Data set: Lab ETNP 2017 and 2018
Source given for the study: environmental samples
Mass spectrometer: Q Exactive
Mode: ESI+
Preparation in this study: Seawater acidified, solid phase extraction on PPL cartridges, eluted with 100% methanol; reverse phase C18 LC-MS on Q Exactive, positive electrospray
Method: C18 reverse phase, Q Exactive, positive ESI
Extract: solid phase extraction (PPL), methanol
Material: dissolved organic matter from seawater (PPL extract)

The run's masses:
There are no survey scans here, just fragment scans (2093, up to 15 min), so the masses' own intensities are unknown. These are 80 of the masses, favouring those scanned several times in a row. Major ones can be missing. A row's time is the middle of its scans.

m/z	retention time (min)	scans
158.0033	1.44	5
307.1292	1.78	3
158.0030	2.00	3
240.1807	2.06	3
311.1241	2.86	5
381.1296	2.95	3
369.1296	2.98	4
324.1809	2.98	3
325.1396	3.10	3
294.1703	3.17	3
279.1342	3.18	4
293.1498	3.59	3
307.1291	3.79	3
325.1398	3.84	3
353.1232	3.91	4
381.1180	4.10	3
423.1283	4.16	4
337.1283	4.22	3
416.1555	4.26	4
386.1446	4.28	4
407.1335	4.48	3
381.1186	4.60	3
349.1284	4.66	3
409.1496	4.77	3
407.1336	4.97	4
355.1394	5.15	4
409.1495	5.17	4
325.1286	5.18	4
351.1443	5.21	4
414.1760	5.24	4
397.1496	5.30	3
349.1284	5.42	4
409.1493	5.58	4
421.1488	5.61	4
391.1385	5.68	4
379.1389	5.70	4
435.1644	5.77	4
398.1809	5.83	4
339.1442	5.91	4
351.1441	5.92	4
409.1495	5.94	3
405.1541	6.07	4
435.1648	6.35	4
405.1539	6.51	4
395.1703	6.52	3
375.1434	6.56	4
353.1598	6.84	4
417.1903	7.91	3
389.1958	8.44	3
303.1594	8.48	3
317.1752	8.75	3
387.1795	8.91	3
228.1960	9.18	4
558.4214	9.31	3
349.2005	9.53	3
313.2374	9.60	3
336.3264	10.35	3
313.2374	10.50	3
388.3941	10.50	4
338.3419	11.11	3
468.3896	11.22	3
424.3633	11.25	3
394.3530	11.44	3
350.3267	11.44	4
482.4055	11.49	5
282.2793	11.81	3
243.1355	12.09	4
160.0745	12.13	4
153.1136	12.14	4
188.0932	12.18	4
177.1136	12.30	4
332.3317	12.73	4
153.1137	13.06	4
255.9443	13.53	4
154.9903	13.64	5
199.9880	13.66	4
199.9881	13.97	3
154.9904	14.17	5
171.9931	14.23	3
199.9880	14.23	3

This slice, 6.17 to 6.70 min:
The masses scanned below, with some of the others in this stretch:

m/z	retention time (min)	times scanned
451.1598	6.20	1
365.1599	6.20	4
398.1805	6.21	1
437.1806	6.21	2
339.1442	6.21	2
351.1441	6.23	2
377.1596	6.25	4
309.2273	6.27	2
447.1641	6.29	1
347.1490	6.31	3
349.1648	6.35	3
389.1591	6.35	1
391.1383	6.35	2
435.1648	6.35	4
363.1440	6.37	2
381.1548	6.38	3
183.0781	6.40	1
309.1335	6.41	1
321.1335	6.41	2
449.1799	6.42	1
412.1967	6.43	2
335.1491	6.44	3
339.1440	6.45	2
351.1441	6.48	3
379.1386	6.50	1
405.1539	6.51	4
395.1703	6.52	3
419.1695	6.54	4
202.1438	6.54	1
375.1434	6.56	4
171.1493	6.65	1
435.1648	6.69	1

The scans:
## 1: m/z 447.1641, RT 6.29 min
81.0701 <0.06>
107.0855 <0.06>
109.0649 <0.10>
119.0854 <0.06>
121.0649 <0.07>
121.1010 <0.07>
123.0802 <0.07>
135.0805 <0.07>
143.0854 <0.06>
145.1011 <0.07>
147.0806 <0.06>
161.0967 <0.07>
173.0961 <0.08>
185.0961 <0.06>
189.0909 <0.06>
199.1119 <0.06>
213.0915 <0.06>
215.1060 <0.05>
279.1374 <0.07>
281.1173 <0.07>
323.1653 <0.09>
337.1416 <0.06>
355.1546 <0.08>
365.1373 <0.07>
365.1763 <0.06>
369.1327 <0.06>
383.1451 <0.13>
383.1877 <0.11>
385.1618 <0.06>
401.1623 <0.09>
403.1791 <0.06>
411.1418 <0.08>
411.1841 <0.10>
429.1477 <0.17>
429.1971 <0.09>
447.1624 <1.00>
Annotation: Ion formula probably C21H28NaO9+. Another ion of the same compound would help confirm this.
Fragment ions: 447.1624 precursor; 385.1618 C20H26NaO6+ (loss of CH2O3); 369.1327 C21H21O6+; 355.1546 C21H23O5+; 337.1416 C19H22NaO4+; 281.1173 C18H17O3+; 279.1374 C19H19O2+; 215.1060 C14H15O2+; 213.0915 C14H13O2+; 199.1119 C14H15O+; 189.0909 C12H13O2+; 185.0961 C13H13O+; 173.0961 C12H13O+; 161.0967 C11H13O+; 147.0806 C10H11O+; 145.1011 C11H13+; 143.0854 C11H11+; 135.0805 C9H11O+; 123.0802 C8H11O+; 121.1010 C9H13+; 121.0649 C8H9O+; 119.0854 C9H11+; 109.0649 C7H9O+; 107.0855 C8H11+; 81.0701 C6H9+

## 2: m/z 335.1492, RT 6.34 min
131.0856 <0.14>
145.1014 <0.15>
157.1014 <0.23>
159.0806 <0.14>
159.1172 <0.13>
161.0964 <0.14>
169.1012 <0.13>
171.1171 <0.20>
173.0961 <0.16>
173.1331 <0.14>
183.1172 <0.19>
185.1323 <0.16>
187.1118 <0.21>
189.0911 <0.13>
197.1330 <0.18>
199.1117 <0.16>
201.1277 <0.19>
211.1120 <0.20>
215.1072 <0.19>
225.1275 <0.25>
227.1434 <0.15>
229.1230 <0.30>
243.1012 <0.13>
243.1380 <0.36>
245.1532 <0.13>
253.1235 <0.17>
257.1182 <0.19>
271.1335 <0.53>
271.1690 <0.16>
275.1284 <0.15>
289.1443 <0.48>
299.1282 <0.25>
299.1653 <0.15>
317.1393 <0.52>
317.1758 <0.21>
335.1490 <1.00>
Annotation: The ion is C18H23O6+.
Fragment ions: 335.1490 precursor; 317.1393 C18H21O5+ (loss of H2O); 299.1282 C18H19O4+ (loss of 2 H2O); 289.1443 C17H21O4+ (loss of CH2O2); 275.1284 C16H19O4+ (loss of C2H4O2); 271.1335 C17H19O3+ (loss of CH2O2 + H2O); 257.1182 C16H17O3+ (loss of C2H6O3); 253.1235 C17H17O2+; 245.1532 C16H21O2+ (loss of C2H2O4); 243.1380 C16H19O2+ (loss of C2H4O4); 243.1012 C15H15O3+ (loss of C3H8O3); 229.1230 C15H17O2+; 227.1434 C16H19O+; 225.1275 C16H17O+; 215.1072 C14H15O2+; 211.1120 C15H15O+; 201.1277 C14H17O+; 199.1117 C14H15O+; 197.1330 C15H17+; 189.0911 C12H13O2+; 187.1118 C13H15O+; 185.1323 C14H17+; 183.1172 C14H15+; 173.1331 C13H17+; 173.0961 C12H13O+; 171.1171 C13H15+; 169.1012 C13H13+; 161.0964 C11H13O+; 159.1172 C12H15+; 159.0806 C11H11O+; 157.1014 C12H13+; 145.1014 C11H13+; 131.0856 C10H11+

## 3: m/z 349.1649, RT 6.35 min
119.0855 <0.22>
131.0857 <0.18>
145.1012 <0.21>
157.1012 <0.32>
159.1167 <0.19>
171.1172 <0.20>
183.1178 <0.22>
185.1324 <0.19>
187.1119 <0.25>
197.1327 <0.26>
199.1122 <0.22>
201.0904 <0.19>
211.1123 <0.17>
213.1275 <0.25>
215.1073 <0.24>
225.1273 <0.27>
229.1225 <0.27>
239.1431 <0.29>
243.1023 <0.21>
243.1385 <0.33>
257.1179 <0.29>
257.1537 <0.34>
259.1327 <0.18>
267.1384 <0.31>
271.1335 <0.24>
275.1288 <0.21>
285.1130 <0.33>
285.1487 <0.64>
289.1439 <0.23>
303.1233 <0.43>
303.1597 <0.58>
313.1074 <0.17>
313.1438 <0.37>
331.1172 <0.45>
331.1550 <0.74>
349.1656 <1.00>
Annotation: The ion is C19H25O6+.
Fragment ions: 349.1656 precursor; 331.1550 C19H23O5+ (loss of H2O); 313.1438 C19H21O4+ (loss of 2 H2O); 303.1597 C18H23O4+ (loss of CH2O2); 303.1233 C17H19O5+ (loss of C2H6O); 289.1439 C17H21O4+ (loss of C2H4O2); 285.1487 C18H21O3+ (loss of CH2O2 + H2O); 285.1130 C17H17O4+; 275.1288 C16H19O4+ (loss of C3H6O2); 271.1335 C17H19O3+ (loss of C2H6O3); 267.1384 C18H19O2+; 259.1327 C16H19O3+ (loss of C3H6O3); 257.1537 C17H21O2+ (loss of C2H4O4); 257.1179 C16H17O3+ (loss of C3H8O3); 243.1385 C16H19O2+; 243.1023 C15H15O3+; 239.1431 C17H19O+; 229.1225 C15H17O2+; 225.1273 C16H17O+; 215.1073 C14H15O2+; 213.1275 C15H17O+; 211.1123 C15H15O+; 201.0904 C13H13O2+; 199.1122 C14H15O+; 197.1327 C15H17+; 187.1119 C13H15O+; 185.1324 C14H17+; 183.1178 C14H15+; 171.1172 C13H15+; 159.1167 C12H15+; 157.1012 C12H13+; 145.1012 C11H13+; 131.0857 C10H11+; 119.0855 C9H11+

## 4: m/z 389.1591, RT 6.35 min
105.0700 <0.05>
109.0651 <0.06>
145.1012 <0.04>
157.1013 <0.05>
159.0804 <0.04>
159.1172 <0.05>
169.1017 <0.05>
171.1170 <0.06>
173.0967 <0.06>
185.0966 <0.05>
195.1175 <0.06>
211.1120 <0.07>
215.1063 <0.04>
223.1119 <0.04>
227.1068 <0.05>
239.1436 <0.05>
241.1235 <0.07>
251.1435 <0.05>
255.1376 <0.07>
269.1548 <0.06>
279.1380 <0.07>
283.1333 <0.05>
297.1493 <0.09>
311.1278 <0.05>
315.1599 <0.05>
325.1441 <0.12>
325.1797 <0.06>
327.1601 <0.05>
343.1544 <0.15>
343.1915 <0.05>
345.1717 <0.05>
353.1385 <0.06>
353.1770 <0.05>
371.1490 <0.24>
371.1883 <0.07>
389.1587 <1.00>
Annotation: Ion formula probably C21H25O7+. Possibly formed in the source.
Fragment ions: 389.1587 precursor; 371.1490 C21H23O6+ (loss of H2O); 353.1385 C21H21O5+ (loss of 2 H2O); 343.1544 C20H23O5+ (loss of CH2O2); 327.1601 C20H23O4+ (loss of CH2O3); 325.1441 C20H21O4+ (loss of CH2O2 + H2O); 315.1599 C19H23O4+ (loss of C2H2O3); 311.1278 C19H19O4+ (loss of C2H6O3); 297.1493 C19H21O3+ (loss of C2H4O4); 283.1333 C18H19O3+; 279.1380 C19H19O2+; 269.1548 C18H21O2+; 255.1376 C17H19O2+; 251.1435 C18H19O+; 241.1235 C16H17O2+; 239.1436 C17H19O+; 227.1068 C15H15O2+; 223.1119 C16H15O+; 215.1063 C14H15O2+; 211.1120 C15H15O+; 195.1175 C15H15+; 185.0966 C13H13O+; 173.0967 C12H13O+; 171.1170 C13H15+; 169.1017 C13H13+; 159.1172 C12H15+; 159.0804 C11H11O+; 157.1013 C12H13+; 145.1012 C11H13+; 109.0651 C7H9O+; 105.0700 C8H9+

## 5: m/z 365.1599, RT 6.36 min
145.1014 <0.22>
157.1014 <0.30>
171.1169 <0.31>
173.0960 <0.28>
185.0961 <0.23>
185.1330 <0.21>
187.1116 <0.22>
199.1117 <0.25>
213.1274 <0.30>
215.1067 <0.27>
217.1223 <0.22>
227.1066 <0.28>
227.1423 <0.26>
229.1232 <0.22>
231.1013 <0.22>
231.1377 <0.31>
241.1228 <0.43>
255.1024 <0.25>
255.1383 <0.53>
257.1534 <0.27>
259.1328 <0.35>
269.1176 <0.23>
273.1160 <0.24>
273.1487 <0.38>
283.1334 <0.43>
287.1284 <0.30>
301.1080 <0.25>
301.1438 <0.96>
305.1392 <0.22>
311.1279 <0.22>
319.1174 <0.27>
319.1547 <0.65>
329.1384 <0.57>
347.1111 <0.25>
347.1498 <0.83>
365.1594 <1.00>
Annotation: Ion C19H25O7+, likely [M+H]+ of C19H24O7; structure open.
Fragment ions: 365.1594 precursor; 347.1498 C19H23O6+ (loss of H2O); 329.1384 C19H21O5+ (loss of 2 H2O); 319.1547 C18H23O5+ (loss of CH2O2); 319.1174 C17H19O6+ (loss of C2H6O); 311.1279 C19H19O4+ (loss of 3 H2O); 305.1392 C17H21O5+ (loss of C2H4O2); 301.1438 C18H21O4+ (loss of CH2O2 + H2O); 301.1080 C17H17O5+; 287.1284 C17H19O4+ (loss of C2H6O3); 283.1334 C18H19O3+; 273.1487 C17H21O3+ (loss of C2H4O4); 269.1176 C17H17O3+; 259.1328 C16H19O3+; 257.1534 C17H21O2+; 255.1383 C17H19O2+; 255.1024 C16H15O3+; 241.1228 C16H17O2+; 231.1377 C15H19O2+; 231.1013 C14H15O3+; 229.1232 C15H17O2+; 227.1423 C16H19O+; 227.1066 C15H15O2+; 217.1223 C14H17O2+; 215.1067 C14H15O2+; 213.1274 C15H17O+; 199.1117 C14H15O+; 187.1116 C13H15O+; 185.1330 C14H17+; 185.0961 C13H13O+; 173.0960 C12H13O+; 171.1169 C13H15+; 157.1014 C12H13+; 145.1014 C11H13+

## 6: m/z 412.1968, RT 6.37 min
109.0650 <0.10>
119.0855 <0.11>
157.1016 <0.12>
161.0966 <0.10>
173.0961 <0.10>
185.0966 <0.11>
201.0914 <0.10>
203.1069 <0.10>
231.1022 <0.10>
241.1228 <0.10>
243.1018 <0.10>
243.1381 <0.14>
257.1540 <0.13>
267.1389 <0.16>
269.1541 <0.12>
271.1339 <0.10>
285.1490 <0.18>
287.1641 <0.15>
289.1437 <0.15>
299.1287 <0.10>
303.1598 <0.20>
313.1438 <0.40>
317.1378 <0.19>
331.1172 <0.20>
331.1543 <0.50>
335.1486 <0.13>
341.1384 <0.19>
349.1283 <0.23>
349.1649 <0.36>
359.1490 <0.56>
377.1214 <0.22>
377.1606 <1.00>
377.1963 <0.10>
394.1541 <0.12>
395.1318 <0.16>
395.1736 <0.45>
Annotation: Ion C20H30NO8+, likely [M+NH4]+ of C20H26O8; structure open.
Fragment ions: 377.1606 C20H25O7+ (loss of H2O + NH3); 359.1490 C20H23O6+ (loss of 2 H2O + NH3); 349.1649 C19H25O6+ (loss of CH5NO2); 349.1283 C18H21O7+; 341.1384 C20H21O5+; 335.1486 C18H23O6+ (loss of C2H7NO2); 331.1543 C19H23O5+; 331.1172 C18H19O6+; 317.1378 C18H21O5+; 313.1438 C19H21O4+; 303.1598 C18H23O4+; 299.1287 C18H19O4+; 289.1437 C17H21O4+; 287.1641 C18H23O3+; 285.1490 C18H21O3+; 271.1339 C17H19O3+; 269.1541 C18H21O2+; 267.1389 C18H19O2+; 257.1540 C17H21O2+; 243.1381 C16H19O2+; 231.1022 C14H15O3+; 203.1069 C13H15O2+; 201.0914 C13H13O2+; 185.0966 C13H13O+; 173.0961 C12H13O+; 161.0966 C11H13O+; 157.1016 C12H13+; 119.0855 C9H11+; 109.0650 C7H9O+

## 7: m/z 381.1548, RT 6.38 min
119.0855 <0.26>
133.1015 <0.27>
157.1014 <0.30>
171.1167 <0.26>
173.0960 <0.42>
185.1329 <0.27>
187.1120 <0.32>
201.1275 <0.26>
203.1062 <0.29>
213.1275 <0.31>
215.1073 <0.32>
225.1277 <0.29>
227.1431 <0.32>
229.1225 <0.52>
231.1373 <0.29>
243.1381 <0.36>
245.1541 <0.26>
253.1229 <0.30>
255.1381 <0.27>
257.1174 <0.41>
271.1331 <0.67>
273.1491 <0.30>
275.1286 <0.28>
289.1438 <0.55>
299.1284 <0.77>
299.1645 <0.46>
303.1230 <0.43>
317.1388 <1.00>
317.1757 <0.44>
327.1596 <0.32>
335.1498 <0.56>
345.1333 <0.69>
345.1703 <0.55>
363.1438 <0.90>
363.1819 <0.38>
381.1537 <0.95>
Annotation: Ion C19H25O8+, likely [M+H]+ of C19H24O8; structure open.
Fragment ions: 381.1537 precursor; 363.1438 C19H23O7+ (loss of H2O); 345.1333 C19H21O6+ (loss of 2 H2O); 335.1498 C18H23O6+ (loss of CH2O2); 317.1388 C18H21O5+ (loss of CH2O2 + H2O); 303.1230 C17H19O5+ (loss of C2H6O3); 299.1284 C18H19O4+; 289.1438 C17H21O4+ (loss of C2H4O4); 275.1286 C16H19O4+; 273.1491 C17H21O3+; 271.1331 C17H19O3+; 257.1174 C16H17O3+; 255.1381 C17H19O2+; 253.1229 C17H17O2+; 245.1541 C16H21O2+; 243.1381 C16H19O2+; 231.1373 C15H19O2+; 229.1225 C15H17O2+; 227.1431 C16H19O+; 225.1277 C16H17O+; 215.1073 C14H15O2+; 213.1275 C15H17O+; 203.1062 C13H15O2+; 201.1275 C14H17O+; 187.1120 C13H15O+; 185.1329 C14H17+; 173.0960 C12H13O+; 171.1167 C13H15+; 157.1014 C12H13+; 133.1015 C10H13+; 119.0855 C9H11+

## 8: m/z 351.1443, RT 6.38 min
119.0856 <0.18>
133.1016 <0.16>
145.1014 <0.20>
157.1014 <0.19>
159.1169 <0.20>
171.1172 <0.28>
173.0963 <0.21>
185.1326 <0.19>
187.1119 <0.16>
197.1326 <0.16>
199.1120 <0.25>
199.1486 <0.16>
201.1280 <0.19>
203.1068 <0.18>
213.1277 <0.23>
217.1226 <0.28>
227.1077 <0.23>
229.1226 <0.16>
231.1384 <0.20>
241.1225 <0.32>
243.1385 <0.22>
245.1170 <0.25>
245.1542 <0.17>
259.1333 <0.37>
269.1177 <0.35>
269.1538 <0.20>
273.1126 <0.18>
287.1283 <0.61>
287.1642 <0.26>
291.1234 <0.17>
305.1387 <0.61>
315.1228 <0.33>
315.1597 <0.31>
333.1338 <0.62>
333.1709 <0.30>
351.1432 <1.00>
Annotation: Ion C18H23O7+, likely [M+H]+ of C18H22O7; structure open.
Fragment ions: 351.1432 precursor; 333.1338 C18H21O6+ (loss of H2O); 315.1228 C18H19O5+ (loss of 2 H2O); 305.1387 C17H21O5+ (loss of CH2O2); 291.1234 C16H19O5+ (loss of C2H4O2); 287.1283 C17H19O4+ (loss of CH2O2 + H2O); 273.1126 C16H17O4+ (loss of C2H6O3); 269.1177 C17H17O3+; 259.1333 C16H19O3+ (loss of C2H4O4); 245.1542 C16H21O2+; 245.1170 C15H17O3+; 243.1385 C16H19O2+; 241.1225 C16H17O2+; 231.1384 C15H19O2+; 229.1226 C15H17O2+; 227.1077 C15H15O2+; 217.1226 C14H17O2+; 213.1277 C15H17O+; 203.1068 C13H15O2+; 201.1280 C14H17O+; 199.1486 C15H19+; 199.1120 C14H15O+; 197.1326 C15H17+; 187.1119 C13H15O+; 185.1326 C14H17+; 173.0963 C12H13O+; 171.1172 C13H15+; 159.1169 C12H15+; 157.1014 C12H13+; 145.1014 C11H13+; 133.1016 C10H13+; 119.0856 C9H11+

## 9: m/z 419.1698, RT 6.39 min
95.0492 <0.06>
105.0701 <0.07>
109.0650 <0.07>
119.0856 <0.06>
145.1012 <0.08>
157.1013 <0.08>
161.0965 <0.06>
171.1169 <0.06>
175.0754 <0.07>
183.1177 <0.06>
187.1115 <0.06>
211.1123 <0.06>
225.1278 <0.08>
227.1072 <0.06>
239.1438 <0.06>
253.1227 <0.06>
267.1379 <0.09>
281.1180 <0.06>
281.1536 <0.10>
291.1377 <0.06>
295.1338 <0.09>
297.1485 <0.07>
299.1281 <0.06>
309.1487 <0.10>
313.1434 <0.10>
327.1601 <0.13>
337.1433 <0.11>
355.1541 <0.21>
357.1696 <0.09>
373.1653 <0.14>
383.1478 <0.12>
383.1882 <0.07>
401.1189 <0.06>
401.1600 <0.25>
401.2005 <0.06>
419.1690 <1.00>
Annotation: The ion is C22H27O8+.
Fragment ions: 419.1690 precursor; 401.1600 C22H25O7+ (loss of H2O); 373.1653 C21H25O6+ (loss of CH2O2); 357.1696 C21H25O5+ (loss of CH2O3); 355.1541 C21H23O5+ (loss of CH2O2 + H2O); 337.1433 C21H21O4+; 327.1601 C20H23O4+ (loss of C2H4O4); 313.1434 C19H21O4+; 309.1487 C20H21O3+; 299.1281 C18H19O4+; 297.1485 C19H21O3+; 295.1338 C19H19O3+; 291.1377 C20H19O2+; 281.1536 C19H21O2+; 281.1180 C18H17O3+; 267.1379 C18H19O2+; 253.1227 C17H17O2+; 239.1438 C17H19O+; 227.1072 C15H15O2+; 225.1278 C16H17O+; 211.1123 C15H15O+; 187.1115 C13H15O+; 183.1177 C14H15+; 175.0754 C11H11O2+; 171.1169 C13H15+; 161.0965 C11H13O+; 157.1013 C12H13+; 145.1012 C11H13+; 119.0856 C9H11+; 109.0650 C7H9O+; 105.0701 C8H9+; 95.0492 C6H7O+

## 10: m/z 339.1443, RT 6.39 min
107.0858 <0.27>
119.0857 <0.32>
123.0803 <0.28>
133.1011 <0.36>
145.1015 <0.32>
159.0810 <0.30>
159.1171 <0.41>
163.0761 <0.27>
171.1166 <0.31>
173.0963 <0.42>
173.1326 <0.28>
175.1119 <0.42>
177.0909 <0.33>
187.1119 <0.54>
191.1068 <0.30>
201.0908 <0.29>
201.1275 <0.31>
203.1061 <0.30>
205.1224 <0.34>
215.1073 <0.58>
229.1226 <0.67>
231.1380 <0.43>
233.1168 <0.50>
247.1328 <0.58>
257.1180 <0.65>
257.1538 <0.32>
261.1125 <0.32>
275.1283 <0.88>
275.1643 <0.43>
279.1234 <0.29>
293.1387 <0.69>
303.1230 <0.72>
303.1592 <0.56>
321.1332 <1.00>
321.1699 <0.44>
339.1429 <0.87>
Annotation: Ion C17H23O7+, likely [M+H]+ of C17H22O7; structure open.
Fragment ions: 339.1429 precursor; 321.1332 C17H21O6+ (loss of H2O); 303.1230 C17H19O5+ (loss of 2 H2O); 293.1387 C16H21O5+ (loss of CH2O2); 279.1234 C15H19O5+ (loss of C2H4O2); 275.1283 C16H19O4+ (loss of CH2O2 + H2O); 261.1125 C15H17O4+ (loss of C2H6O3); 257.1180 C16H17O3+; 247.1328 C15H19O3+ (loss of C2H4O4); 233.1168 C14H17O3+; 231.1380 C15H19O2+; 229.1226 C15H17O2+; 215.1073 C14H15O2+; 205.1224 C13H17O2+; 203.1061 C13H15O2+; 201.1275 C14H17O+; 201.0908 C13H13O2+; 191.1068 C12H15O2+; 187.1119 C13H15O+; 177.0909 C11H13O2+; 175.1119 C12H15O+; 173.1326 C13H17+; 173.0963 C12H13O+; 171.1166 C13H15+; 163.0761 C10H11O2+; 159.1171 C12H15+; 159.0810 C11H11O+; 145.1015 C11H13+; 133.1011 C10H13+; 123.0803 C8H11O+; 119.0857 C9H11+; 107.0858 C8H11+

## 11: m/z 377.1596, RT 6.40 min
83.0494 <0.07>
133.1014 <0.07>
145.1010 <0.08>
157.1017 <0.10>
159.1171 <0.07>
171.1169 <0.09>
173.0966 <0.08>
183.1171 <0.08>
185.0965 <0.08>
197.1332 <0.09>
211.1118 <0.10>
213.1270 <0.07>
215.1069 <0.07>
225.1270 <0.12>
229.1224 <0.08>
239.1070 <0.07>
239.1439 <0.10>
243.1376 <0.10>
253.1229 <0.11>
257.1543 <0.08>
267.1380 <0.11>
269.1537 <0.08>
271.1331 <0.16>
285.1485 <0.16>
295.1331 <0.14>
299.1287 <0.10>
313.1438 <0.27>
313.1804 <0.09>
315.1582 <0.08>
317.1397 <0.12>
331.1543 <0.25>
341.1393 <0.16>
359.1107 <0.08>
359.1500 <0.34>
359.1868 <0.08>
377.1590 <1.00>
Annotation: The ion is C20H25O7+.
Fragment ions: 377.1590 precursor; 359.1500 C20H23O6+ (loss of H2O); 341.1393 C20H21O5+ (loss of 2 H2O); 331.1543 C19H23O5+ (loss of CH2O2); 317.1397 C18H21O5+ (loss of C2H4O2); 313.1438 C19H21O4+ (loss of CH2O2 + H2O); 299.1287 C18H19O4+ (loss of C2H6O3); 295.1331 C19H19O3+; 285.1485 C18H21O3+ (loss of C2H4O4); 271.1331 C17H19O3+; 269.1537 C18H21O2+; 267.1380 C18H19O2+; 257.1543 C17H21O2+; 253.1229 C17H17O2+; 243.1376 C16H19O2+; 239.1439 C17H19O+; 239.1070 C16H15O2+; 229.1224 C15H17O2+; 225.1270 C16H17O+; 215.1069 C14H15O2+; 213.1270 C15H17O+; 211.1118 C15H15O+; 197.1332 C15H17+; 185.0965 C13H13O+; 183.1171 C14H15+; 173.0966 C12H13O+; 171.1169 C13H15+; 159.1171 C12H15+; 157.1017 C12H13+; 145.1010 C11H13+; 133.1014 C10H13+; 83.0494 C5H7O+

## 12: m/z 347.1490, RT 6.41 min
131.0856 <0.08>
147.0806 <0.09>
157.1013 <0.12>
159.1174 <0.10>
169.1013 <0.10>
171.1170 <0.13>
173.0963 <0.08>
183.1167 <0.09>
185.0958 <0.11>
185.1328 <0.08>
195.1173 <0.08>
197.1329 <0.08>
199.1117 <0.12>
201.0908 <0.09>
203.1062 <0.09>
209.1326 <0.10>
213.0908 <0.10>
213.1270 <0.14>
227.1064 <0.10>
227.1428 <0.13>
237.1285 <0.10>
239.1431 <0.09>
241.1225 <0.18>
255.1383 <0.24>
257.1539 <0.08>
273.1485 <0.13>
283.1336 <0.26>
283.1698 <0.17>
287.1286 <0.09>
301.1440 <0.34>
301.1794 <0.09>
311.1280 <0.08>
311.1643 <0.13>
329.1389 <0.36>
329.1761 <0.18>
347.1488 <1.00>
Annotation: The ion is C19H23O6+.
Fragment ions: 347.1488 precursor; 329.1389 C19H21O5+ (loss of H2O); 311.1280 C19H19O4+ (loss of 2 H2O); 301.1440 C18H21O4+ (loss of CH2O2); 287.1286 C17H19O4+ (loss of C2H4O2); 283.1336 C18H19O3+ (loss of CH2O2 + H2O); 273.1485 C17H21O3+ (loss of C2H2O3); 257.1539 C17H21O2+ (loss of C2H2O4); 255.1383 C17H19O2+ (loss of C2H4O4); 241.1225 C16H17O2+; 239.1431 C17H19O+; 237.1285 C17H17O+; 227.1428 C16H19O+; 227.1064 C15H15O2+; 213.1270 C15H17O+; 213.0908 C14H13O2+; 209.1326 C16H17+; 203.1062 C13H15O2+; 201.0908 C13H13O2+; 199.1117 C14H15O+; 197.1329 C15H17+; 195.1173 C15H15+; 185.1328 C14H17+; 185.0958 C13H13O+; 183.1167 C14H15+; 173.0963 C12H13O+; 171.1170 C13H15+; 169.1013 C13H13+; 159.1174 C12H15+; 157.1013 C12H13+; 147.0806 C10H11O+; 131.0856 C10H11+

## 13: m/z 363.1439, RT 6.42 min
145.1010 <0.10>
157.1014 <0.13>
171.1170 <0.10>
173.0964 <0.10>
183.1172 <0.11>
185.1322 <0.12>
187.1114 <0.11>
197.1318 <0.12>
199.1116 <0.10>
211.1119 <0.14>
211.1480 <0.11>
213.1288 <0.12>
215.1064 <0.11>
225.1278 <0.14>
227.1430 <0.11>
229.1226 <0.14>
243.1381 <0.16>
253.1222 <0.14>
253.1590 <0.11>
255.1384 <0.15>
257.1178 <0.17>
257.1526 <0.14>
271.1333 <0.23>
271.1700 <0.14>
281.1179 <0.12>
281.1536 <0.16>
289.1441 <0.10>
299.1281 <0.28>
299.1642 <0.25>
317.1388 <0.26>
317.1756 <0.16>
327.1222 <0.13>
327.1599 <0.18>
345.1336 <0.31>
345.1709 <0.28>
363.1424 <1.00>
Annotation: Ion C19H23O7+, likely [M+H]+ of C19H22O7; structure open.
Fragment ions: 363.1424 precursor; 345.1336 C19H21O6+ (loss of H2O); 327.1222 C19H19O5+ (loss of 2 H2O); 317.1388 C18H21O5+ (loss of CH2O2); 299.1281 C18H19O4+ (loss of CH2O2 + H2O); 289.1441 C17H21O4+ (loss of C2H2O3); 281.1179 C18H17O3+; 271.1333 C17H19O3+ (loss of C2H4O4); 257.1178 C16H17O3+; 255.1384 C17H19O2+; 253.1222 C17H17O2+; 243.1381 C16H19O2+; 229.1226 C15H17O2+; 227.1430 C16H19O+; 225.1278 C16H17O+; 215.1064 C14H15O2+; 211.1480 C16H19+; 211.1119 C15H15O+; 199.1116 C14H15O+; 197.1318 C15H17+; 187.1114 C13H15O+; 185.1322 C14H17+; 183.1172 C14H15+; 173.0964 C12H13O+; 171.1170 C13H15+; 157.1014 C12H13+; 145.1010 C11H13+

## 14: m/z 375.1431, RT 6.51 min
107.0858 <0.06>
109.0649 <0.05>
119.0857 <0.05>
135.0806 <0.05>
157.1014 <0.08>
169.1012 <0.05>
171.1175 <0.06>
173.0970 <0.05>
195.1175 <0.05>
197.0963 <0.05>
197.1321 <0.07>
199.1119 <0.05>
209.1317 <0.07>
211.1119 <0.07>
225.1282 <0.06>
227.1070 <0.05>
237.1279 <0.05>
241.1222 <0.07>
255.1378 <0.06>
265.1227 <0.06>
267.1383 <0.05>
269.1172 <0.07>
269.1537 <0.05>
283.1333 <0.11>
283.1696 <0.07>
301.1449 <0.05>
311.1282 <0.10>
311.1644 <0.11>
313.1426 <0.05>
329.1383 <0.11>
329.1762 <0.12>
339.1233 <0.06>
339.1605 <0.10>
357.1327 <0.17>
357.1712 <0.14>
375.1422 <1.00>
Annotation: The ion is C20H23O7+. Possibly formed in the source.
Fragment ions: 375.1422 precursor; 357.1327 C20H21O6+ (loss of H2O); 339.1233 C20H19O5+ (loss of 2 H2O); 329.1383 C19H21O5+ (loss of CH2O2); 311.1282 C19H19O4+ (loss of CH2O2 + H2O); 283.1333 C18H19O3+ (loss of C2H4O4); 269.1537 C18H21O2+; 269.1172 C17H17O3+; 267.1383 C18H19O2+; 265.1227 C18H17O2+; 255.1378 C17H19O2+; 241.1222 C16H17O2+; 237.1279 C17H17O+; 227.1070 C15H15O2+; 225.1282 C16H17O+; 211.1119 C15H15O+; 199.1119 C14H15O+; 197.1321 C15H17+; 197.0963 C14H13O+; 195.1175 C15H15+; 173.0970 C12H13O+; 171.1175 C13H15+; 169.1012 C13H13+; 157.1014 C12H13+; 135.0806 C9H11O+; 119.0857 C9H11+; 109.0649 C7H9O+; 107.0858 C8H11+

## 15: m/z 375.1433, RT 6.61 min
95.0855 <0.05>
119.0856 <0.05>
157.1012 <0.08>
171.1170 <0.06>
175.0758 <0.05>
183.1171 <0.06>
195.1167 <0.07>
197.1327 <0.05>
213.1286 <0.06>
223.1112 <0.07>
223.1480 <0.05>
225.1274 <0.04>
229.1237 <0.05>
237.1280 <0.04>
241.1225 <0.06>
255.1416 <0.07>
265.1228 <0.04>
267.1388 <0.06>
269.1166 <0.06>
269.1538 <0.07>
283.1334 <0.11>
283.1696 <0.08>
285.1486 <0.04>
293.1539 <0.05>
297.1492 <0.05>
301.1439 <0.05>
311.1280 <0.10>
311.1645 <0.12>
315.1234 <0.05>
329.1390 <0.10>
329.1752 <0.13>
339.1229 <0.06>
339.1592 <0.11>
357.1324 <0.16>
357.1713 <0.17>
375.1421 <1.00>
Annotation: The ion is C20H23O7+. Possibly formed in the source.
Fragment ions: 375.1421 precursor; 339.1229 C20H19O5+ (loss of 2 H2O); 329.1390 C19H21O5+ (loss of CH2O2); 315.1234 C18H19O5+ (loss of C2H4O2); 311.1280 C19H19O4+ (loss of CH2O2 + H2O); 301.1439 C18H21O4+ (loss of C2H2O3); 297.1492 C19H21O3+ (loss of CH2O4); 285.1486 C18H21O3+ (loss of C2H2O4); 283.1334 C18H19O3+ (loss of C2H4O4); 269.1538 C18H21O2+; 269.1166 C17H17O3+; 267.1388 C18H19O2+; 265.1228 C18H17O2+; 241.1225 C16H17O2+; 237.1280 C17H17O+; 225.1274 C16H17O+; 223.1480 C17H19+; 223.1112 C16H15O+; 213.1286 C15H17O+; 197.1327 C15H17+; 195.1167 C15H15+; 183.1171 C14H15+; 175.0758 C11H11O2+; 171.1170 C13H15+; 157.1012 C12H13+; 119.0856 C9H11+; 95.0855 C7H11+

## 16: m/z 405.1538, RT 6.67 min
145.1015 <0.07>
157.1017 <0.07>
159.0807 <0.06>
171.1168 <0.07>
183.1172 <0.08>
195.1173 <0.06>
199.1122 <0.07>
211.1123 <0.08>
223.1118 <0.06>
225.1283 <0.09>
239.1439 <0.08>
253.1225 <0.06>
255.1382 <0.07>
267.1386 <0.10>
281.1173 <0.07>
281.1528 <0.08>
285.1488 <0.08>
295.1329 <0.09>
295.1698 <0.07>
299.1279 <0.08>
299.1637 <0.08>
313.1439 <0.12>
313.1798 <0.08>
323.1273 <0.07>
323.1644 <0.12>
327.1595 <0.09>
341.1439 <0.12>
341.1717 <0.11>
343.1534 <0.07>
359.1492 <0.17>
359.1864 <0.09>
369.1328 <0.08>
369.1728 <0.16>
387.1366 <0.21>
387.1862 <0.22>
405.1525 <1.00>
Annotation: Ion formula probably C21H25O8+. Possibly formed in the source.
Fragment ions: 405.1525 precursor; 369.1328 C21H21O6+ (loss of 2 H2O); 359.1492 C20H23O6+ (loss of CH2O2); 343.1534 C20H23O5+ (loss of CH2O3); 327.1595 C20H23O4+ (loss of CH2O4); 323.1273 C20H19O4+; 313.1439 C19H21O4+ (loss of C2H4O4); 299.1637 C19H23O3+; 299.1279 C18H19O4+; 295.1329 C19H19O3+; 285.1488 C18H21O3+; 281.1173 C18H17O3+; 267.1386 C18H19O2+; 255.1382 C17H19O2+; 253.1225 C17H17O2+; 239.1439 C17H19O+; 225.1283 C16H17O+; 223.1118 C16H15O+; 211.1123 C15H15O+; 199.1122 C14H15O+; 195.1173 C15H15+; 183.1172 C14H15+; 171.1168 C13H15+; 159.0807 C11H11O+; 157.1017 C12H13+; 145.1015 C11H13+

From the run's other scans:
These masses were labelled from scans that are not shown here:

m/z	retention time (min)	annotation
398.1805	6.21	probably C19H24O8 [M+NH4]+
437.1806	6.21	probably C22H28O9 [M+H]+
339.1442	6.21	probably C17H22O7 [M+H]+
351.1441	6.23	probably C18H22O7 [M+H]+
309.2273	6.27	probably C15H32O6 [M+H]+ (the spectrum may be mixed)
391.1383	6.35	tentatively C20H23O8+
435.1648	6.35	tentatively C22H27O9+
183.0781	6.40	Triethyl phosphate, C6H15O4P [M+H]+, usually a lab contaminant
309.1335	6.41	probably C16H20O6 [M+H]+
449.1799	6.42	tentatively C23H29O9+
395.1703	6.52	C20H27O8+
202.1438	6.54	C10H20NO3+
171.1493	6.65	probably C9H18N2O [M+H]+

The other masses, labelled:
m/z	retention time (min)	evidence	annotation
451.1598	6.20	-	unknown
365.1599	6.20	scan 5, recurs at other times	probably C19H24O7 [M+H]+ (perhaps background, or a peak's tail)
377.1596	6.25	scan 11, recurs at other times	C20H25O7+ (perhaps background, or a peak's tail)
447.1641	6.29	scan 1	tentatively C21H28NaO9+
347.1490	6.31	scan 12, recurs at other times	C19H23O6+ (perhaps background, or a peak's tail)
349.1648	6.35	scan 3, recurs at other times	C19H25O6+ (perhaps background, or a peak's tail)
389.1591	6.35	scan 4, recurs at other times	tentatively C21H25O7+ (perhaps background, or a peak's tail)
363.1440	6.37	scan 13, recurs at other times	probably C19H22O7 [M+H]+ (perhaps background, or a peak's tail)
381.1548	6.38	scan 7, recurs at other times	probably C19H24O8 [M+H]+ (perhaps background, or a peak's tail)
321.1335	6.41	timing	probably [M+H-H2O]+ of the molecule that gives 339.1440 (C17H22O7)
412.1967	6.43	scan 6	probably C20H26O8 [M+NH4]+
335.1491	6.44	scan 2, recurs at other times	C18H23O6+ (perhaps background, or a peak's tail)
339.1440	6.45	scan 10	probably C17H22O7 [M+H]+
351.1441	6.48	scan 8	probably C18H22O7 [M+H]+
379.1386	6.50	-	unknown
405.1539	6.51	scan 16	tentatively C21H25O8+
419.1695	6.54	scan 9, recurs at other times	C22H27O8+ (perhaps background, or a peak's tail)
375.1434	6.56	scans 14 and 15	probably C20H23O7+
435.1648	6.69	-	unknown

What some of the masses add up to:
- At 6.45 min, 2 masses probably come from one molecule, C17H22O7: 339.1440 [M+H]+ and 321.1335 [M+H-H2O]+.